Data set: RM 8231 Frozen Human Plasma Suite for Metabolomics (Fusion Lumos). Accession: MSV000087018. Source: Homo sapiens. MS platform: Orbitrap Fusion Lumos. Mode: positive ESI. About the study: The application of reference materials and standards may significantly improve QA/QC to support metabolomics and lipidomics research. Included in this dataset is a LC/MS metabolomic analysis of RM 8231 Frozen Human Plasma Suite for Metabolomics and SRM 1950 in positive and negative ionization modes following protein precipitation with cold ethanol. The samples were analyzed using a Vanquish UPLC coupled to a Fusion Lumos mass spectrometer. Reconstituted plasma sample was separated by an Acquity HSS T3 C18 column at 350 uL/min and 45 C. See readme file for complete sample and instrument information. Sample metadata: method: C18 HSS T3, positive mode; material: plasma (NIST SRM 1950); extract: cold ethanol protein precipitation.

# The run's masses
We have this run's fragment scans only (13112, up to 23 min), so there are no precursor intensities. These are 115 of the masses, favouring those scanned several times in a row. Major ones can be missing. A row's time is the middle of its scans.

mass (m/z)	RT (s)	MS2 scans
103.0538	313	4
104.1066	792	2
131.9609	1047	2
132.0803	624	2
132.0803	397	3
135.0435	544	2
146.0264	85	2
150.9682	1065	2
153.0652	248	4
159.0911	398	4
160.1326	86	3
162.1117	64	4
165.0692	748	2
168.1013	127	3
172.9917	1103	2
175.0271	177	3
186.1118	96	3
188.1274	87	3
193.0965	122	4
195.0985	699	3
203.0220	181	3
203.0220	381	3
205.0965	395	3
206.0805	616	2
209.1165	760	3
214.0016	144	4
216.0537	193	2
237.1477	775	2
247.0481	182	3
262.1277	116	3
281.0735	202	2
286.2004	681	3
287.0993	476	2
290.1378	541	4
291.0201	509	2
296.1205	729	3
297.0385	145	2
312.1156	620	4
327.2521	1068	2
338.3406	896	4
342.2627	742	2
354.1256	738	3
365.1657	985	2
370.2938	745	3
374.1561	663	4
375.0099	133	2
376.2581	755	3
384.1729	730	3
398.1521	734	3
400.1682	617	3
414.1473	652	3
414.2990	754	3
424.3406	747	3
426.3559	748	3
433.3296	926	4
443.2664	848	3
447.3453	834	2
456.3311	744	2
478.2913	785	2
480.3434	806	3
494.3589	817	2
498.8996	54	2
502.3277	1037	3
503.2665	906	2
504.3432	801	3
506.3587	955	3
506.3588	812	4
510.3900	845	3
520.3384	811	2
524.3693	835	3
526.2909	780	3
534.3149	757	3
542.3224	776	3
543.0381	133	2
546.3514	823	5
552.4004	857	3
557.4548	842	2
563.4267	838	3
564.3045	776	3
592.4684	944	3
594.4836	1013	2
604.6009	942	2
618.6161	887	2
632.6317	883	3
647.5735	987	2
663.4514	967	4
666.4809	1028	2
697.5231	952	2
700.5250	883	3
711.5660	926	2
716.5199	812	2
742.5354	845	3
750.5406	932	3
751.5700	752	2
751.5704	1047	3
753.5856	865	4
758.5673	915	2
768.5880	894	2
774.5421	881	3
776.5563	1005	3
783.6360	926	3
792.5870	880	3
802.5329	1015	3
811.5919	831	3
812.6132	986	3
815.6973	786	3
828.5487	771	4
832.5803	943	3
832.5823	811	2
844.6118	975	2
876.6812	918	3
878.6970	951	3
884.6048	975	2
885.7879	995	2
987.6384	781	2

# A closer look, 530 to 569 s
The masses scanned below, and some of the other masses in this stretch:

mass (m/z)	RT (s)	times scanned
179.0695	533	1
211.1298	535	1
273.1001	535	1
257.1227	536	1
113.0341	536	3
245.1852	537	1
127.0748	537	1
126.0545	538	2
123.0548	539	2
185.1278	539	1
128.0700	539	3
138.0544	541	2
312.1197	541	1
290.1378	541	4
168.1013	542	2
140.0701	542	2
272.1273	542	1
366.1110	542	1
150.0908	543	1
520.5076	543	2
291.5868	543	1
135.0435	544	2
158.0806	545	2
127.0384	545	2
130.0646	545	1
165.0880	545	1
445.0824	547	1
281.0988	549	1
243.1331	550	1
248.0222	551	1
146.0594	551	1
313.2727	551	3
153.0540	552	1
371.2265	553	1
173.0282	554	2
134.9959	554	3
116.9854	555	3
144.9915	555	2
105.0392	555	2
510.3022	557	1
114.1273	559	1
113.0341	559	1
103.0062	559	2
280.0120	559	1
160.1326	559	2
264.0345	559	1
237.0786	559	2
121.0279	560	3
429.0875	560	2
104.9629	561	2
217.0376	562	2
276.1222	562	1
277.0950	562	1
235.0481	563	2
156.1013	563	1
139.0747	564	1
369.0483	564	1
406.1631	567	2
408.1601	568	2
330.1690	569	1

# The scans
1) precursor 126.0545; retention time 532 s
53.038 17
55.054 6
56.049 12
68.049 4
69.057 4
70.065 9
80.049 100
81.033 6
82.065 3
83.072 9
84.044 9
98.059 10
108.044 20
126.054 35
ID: Composition C6H8NO2+; not identified further. (p = 1.00).
Peak formulas, by exact mass: m/z 126.054 precursor; m/z 108.044 C6H6NO+; m/z 98.059 C5H8NO+; m/z 84.044 C4H6NO+; m/z 81.033 C5H5O+; m/z 80.049 C5H6N+; m/z 70.065 C4H8N+; m/z 68.049 C4H6N+; m/z 56.049 C3H6N+; m/z 55.054 C4H7+; m/z 53.038 C4H5+

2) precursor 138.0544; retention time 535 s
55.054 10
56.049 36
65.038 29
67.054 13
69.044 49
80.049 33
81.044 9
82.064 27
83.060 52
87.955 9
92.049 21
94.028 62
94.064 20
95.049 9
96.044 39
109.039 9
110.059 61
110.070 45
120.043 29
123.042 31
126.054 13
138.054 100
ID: Composition C7H8NO2+; not identified further. (p = 0.99).
Peak formulas, by exact mass: m/z 138.054 precursor; m/z 120.043 C7H6NO+; m/z 110.059 C6H8NO+; m/z 96.044 C5H6NO+; m/z 95.049 C6H7O+; m/z 94.064 C6H8N+; m/z 94.028 C5H4NO+; m/z 92.049 C6H6N+; m/z 82.064 C5H8N+; m/z 80.049 C5H6N+; m/z 67.054 C5H7+; m/z 65.038 C5H5+; m/z 56.049 C3H6N+; m/z 55.054 C4H7+

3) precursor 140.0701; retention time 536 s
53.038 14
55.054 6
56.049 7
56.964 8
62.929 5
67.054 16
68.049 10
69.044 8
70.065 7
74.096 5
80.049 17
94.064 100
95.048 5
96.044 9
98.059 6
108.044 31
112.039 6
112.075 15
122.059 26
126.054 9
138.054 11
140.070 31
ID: Composition C7H10NO2+; not identified further. (p = 1.00).
Peak formulas, by exact mass: m/z 140.070 precursor; m/z 126.054 C6H8NO2+; m/z 122.059 C7H8NO+; m/z 112.075 C6H10NO+; m/z 112.039 C5H6NO2+; m/z 108.044 C6H6NO+; m/z 98.059 C5H8NO+; m/z 96.044 C5H6NO+; m/z 95.048 C6H7O+; m/z 94.064 C6H8N+; m/z 80.049 C5H6N+; m/z 70.065 C4H8N+; m/z 68.049 C4H6N+; m/z 67.054 C5H7+; m/z 56.049 C3H6N+; m/z 55.054 C4H7+; m/z 53.038 C4H5+

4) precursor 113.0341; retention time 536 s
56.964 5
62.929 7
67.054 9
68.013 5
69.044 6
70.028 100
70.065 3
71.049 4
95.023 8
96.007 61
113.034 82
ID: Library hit: Uracil; C4H4N2O2; [M+H]+; O=c1[nH]ccc(=O)[nH]1. No standard was run, so an isomer is possible.
Peak formulas, by exact mass: m/z 113.034 precursor; m/z 96.007 C4H2NO2+; m/z 95.023 C4H3N2O+; m/z 70.028 C3H4NO+; m/z 69.044 C3H5N2+; m/z 68.013 C3H2NO+

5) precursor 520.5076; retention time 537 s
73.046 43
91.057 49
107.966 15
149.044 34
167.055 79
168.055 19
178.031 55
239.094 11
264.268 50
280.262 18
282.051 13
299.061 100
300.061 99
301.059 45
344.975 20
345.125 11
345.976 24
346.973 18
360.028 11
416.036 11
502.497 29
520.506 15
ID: The fragments point to ceramide: Cer 18:1;O2/16:0, C34H67NO3, [M+H-H2O]+.
Peak formulas, by exact mass: m/z 520.506 precursor; m/z 280.262 C18H34NO+; m/z 264.268 C18H34N+

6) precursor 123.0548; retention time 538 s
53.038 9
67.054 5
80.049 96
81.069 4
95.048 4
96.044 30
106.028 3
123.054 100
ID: Neutral formula C6H6N2O ([M+H]+); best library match Nicotinamide, SMILES NC(=O)c1cccnc1. Could also be Isonicotinamide (NC(=O)c1ccncc1). Class: Organoheterocyclic compounds / Pyridines and derivatives.
Peak formulas, by exact mass: m/z 123.054 precursor; m/z 106.028 C6H4NO+; m/z 96.044 C5H6NO+; m/z 80.049 C5H6N+; m/z 53.038 C4H5+

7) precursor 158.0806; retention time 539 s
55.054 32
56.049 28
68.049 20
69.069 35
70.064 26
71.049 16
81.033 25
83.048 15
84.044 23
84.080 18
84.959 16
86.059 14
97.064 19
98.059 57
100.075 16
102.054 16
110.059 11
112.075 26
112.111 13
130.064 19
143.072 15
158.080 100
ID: Ion formula probably C7H12NO3+. (p = 0.78).
Peak formulas, by exact mass: m/z 158.080 precursor; m/z 112.075 C6H10NO+; m/z 110.059 C6H8NO+; m/z 102.054 C4H8NO2+; m/z 100.075 C5H10NO+; m/z 98.059 C5H8NO+; m/z 97.064 C6H9O+; m/z 86.059 C4H8NO+; m/z 84.080 C5H10N+; m/z 84.044 C4H6NO+; m/z 83.048 C5H7O+; m/z 81.033 C5H5O+; m/z 71.049 C4H7O+; m/z 70.064 C4H8N+; m/z 69.069 C5H9+; m/z 68.049 C4H6N+; m/z 56.049 C3H6N+; m/z 55.054 C4H7+

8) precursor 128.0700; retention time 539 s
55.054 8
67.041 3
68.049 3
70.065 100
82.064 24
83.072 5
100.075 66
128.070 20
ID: Composition C6H10NO2+; not identified further. May be an in-source fragment. (p = 0.99).
Peak formulas, by exact mass: m/z 128.070 precursor; m/z 100.075 C5H10NO+; m/z 82.064 C5H8N+; m/z 70.065 C4H8N+; m/z 55.054 C4H7+

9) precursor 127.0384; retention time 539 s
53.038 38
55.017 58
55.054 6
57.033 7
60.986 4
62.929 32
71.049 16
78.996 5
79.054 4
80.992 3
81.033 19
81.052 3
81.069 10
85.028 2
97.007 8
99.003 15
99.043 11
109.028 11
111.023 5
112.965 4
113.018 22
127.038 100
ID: Composition C6H7O3+; not identified further. (p = 0.99).
Peak formulas, by exact mass: m/z 127.038 precursor; m/z 109.028 C6H5O2+; m/z 99.043 C5H7O2+; m/z 85.028 C4H5O2+; m/z 81.033 C5H5O+; m/z 71.049 C4H7O+; m/z 57.033 C3H5O+; m/z 55.054 C4H7+; m/z 55.017 C3H3O+; m/z 53.038 C4H5+

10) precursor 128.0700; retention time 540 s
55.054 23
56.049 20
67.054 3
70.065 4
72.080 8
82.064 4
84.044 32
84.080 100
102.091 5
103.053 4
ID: Composition C6H10NO2+; not identified further. May be an in-source fragment. (p = 0.99).
Peak formulas, by exact mass: m/z 84.080 C5H10N+; m/z 84.044 C4H6NO+; m/z 82.064 C5H8N+; m/z 72.080 C4H10N+; m/z 56.049 C3H6N+; m/z 55.054 C4H7+

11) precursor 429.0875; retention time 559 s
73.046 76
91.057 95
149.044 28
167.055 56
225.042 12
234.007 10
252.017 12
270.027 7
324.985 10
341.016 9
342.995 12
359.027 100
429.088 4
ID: Reads as siloxane background ion. (p = 0.95)

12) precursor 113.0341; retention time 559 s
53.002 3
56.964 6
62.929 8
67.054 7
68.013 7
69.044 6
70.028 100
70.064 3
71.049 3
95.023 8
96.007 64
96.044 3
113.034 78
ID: Tentatively Uracil, O=c1cc[nH]c(=O)[nH]1 (C4H4N2O2, [M+H]+). (p = 0.61). Likely class: Diazines.
Peak formulas, by exact mass: m/z 113.034 precursor; m/z 96.007 C4H2NO2+; m/z 95.023 C4H3N2O+; m/z 70.028 C3H4NO+; m/z 69.044 C3H5N2+; m/z 68.013 C3H2NO+
Possible structures for C4H4N2O2 [M+H]+ (probability): 61% Uracil, O=c1cc[nH]c(=O)[nH]1; 39% other

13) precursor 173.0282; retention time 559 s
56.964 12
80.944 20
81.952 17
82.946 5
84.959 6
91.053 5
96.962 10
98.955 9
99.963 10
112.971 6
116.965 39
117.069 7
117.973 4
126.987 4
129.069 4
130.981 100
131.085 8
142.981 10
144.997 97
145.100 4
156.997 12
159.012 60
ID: Reads as inorganic or metal-containing ion. This scan alone may not settle the call. (p = 0.78)

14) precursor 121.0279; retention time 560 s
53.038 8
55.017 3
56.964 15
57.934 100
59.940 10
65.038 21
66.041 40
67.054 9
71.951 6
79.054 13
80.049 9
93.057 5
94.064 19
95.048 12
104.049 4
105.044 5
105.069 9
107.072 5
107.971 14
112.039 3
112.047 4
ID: Ion formula probably C7H5O2+. Another ion of the same compound would help confirm this. Much of the strong signal is not assigned to this ion.

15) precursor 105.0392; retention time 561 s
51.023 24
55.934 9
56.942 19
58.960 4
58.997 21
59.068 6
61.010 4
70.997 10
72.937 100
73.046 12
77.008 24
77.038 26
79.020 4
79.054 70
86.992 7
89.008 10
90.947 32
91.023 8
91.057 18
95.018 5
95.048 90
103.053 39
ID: Precursor loses C2H4 to 77.008, C2H6O to 58.997.

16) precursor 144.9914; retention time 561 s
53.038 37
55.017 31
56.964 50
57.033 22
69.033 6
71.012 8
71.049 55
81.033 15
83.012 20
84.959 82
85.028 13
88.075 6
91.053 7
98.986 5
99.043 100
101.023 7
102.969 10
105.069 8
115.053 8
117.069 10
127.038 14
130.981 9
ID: Low-mass fragments fit 83.012 C4H3O2+, 71.012 C3H3O2+.

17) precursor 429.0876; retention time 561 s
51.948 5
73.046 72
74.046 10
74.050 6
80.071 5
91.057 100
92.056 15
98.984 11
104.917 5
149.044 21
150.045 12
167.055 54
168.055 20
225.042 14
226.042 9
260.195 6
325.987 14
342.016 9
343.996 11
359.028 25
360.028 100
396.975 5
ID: Reads as siloxane background ion. This scan alone may not settle the call. (p = 0.93)

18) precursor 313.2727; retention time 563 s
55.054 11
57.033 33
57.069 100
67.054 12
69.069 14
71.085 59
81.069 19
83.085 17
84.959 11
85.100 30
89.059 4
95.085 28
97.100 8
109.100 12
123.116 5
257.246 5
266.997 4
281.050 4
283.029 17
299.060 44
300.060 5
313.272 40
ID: A weak lead: MG 16:0, C19H38O4, [M+H-H2O]+. (p = 0.63).
Peak formulas, by exact mass: m/z 313.272 precursor; m/z 257.246 C16H33O2+; m/z 123.116 C9H15+; m/z 109.100 C8H13+; m/z 97.100 C7H13+; m/z 95.085 C7H11+; m/z 85.100 C6H13+; m/z 83.085 C6H11+; m/z 81.069 C6H9+; m/z 71.085 C5H11+; m/z 69.069 C5H9+; m/z 67.054 C5H7+; m/z 57.069 C4H9+; m/z 57.033 C3H5O+; m/z 55.054 C4H7+

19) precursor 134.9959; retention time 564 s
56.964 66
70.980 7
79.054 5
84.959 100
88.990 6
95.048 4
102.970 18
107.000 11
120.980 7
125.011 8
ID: Likely calcium adduct ion: CaC2H7O4+. (p = 0.78)

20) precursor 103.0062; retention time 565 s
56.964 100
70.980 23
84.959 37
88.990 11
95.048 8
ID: Reads as inorganic or metal-containing ion. (p = 0.80)

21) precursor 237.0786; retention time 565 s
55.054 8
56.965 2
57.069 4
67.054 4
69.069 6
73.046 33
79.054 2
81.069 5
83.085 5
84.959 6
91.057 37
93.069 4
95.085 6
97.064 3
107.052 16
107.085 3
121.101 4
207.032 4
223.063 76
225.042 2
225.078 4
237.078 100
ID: Reads as siloxane background ion. (p = 0.95)

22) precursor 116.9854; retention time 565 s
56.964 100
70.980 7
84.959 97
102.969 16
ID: Reads as inorganic or metal-containing ion. (p = 0.80)

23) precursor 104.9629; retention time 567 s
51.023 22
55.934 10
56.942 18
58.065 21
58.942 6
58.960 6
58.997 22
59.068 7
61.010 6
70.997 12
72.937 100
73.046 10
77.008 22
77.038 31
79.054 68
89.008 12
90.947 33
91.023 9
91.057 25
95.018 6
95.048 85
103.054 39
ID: Precursor loses CH4O to 72.937.

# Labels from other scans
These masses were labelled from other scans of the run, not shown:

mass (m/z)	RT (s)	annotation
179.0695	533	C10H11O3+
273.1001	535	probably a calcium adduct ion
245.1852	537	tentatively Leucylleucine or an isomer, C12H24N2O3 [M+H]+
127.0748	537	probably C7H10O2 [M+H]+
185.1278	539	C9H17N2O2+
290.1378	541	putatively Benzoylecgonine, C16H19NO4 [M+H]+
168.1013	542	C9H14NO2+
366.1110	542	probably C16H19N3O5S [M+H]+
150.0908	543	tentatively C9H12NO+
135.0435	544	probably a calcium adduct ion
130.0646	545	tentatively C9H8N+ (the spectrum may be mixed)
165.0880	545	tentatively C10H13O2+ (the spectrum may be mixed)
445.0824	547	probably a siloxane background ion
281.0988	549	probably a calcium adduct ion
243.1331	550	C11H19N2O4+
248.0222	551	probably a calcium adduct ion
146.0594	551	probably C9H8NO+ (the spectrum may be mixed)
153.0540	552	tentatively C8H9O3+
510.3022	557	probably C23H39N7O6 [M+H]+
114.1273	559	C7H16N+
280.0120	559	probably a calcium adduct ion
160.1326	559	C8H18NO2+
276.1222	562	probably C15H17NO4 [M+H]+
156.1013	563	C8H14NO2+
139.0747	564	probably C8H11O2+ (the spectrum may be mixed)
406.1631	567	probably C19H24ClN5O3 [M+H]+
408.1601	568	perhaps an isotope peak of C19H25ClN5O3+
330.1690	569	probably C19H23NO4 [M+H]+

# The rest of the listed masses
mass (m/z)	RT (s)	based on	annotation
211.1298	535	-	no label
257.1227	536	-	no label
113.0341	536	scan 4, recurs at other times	putatively Uracil, C4H4N2O2 [M+H]+ (perhaps background, or a peak's tail)
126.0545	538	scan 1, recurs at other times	C6H8NO2+ (perhaps background, or a peak's tail)
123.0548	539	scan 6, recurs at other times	putatively Nicotinamide or an isomer, C6H6N2O [M+H]+ (perhaps background, or a peak's tail)
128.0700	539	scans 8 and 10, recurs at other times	C6H10NO2+ (perhaps background, or a peak's tail)
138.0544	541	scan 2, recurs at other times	C7H8NO2+ (perhaps background, or a peak's tail)
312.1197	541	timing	probably [M+Na]+ of the molecule that gives 290.1378 (putatively Benzoylecgonine)
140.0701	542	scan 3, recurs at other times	C7H10NO2+ (perhaps background, or a peak's tail)
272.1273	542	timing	probably [M+H-H2O]+ of the molecule that gives 290.1378 (putatively Benzoylecgonine)
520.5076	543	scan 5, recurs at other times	Cer 18:1;O2/16:0, C34H67NO3 [M+H-H2O]+ (perhaps background, or a peak's tail)
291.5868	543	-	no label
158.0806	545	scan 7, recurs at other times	tentatively C7H12NO3+ (perhaps background, or a peak's tail)
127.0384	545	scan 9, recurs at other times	C6H7O3+ (perhaps background, or a peak's tail)
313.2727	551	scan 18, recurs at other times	tentatively MG 16:0, C19H38O4 [M+H-H2O]+ (perhaps background, or a peak's tail)
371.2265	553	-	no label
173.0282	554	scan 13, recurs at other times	probably an inorganic or metal-containing ion (perhaps background, or a peak's tail)
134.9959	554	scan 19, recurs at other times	probably a calcium adduct ion (perhaps background, or a peak's tail)
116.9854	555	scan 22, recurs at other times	probably an inorganic or metal-containing ion (perhaps background, or a peak's tail)
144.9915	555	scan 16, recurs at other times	no label (perhaps background, or a peak's tail)
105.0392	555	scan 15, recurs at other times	no label (perhaps background, or a peak's tail)
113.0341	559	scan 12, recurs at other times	tentatively Uracil, C4H4N2O2 [M+H]+ (perhaps background, or a peak's tail)
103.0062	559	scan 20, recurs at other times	probably an inorganic or metal-containing ion (perhaps background, or a peak's tail)
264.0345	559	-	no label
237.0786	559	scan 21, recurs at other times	probably a siloxane background ion (perhaps background, or a peak's tail)
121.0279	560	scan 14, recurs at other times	tentatively C7H5O2+ (the spectrum may be mixed) (perhaps background, or a peak's tail)
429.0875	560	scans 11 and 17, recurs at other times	probably a siloxane background ion (perhaps background, or a peak's tail)
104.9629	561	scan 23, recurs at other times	no label (perhaps background, or a peak's tail)
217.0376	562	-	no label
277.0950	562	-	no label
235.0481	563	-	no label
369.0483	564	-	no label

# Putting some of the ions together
- At 541 s, 3 masses probably come from one molecule, putatively Benzoylecgonine (C16H19NO4): 290.1378 [M+H]+, 312.1197 [M+Na]+ and 272.1273 [M+H-H2O]+.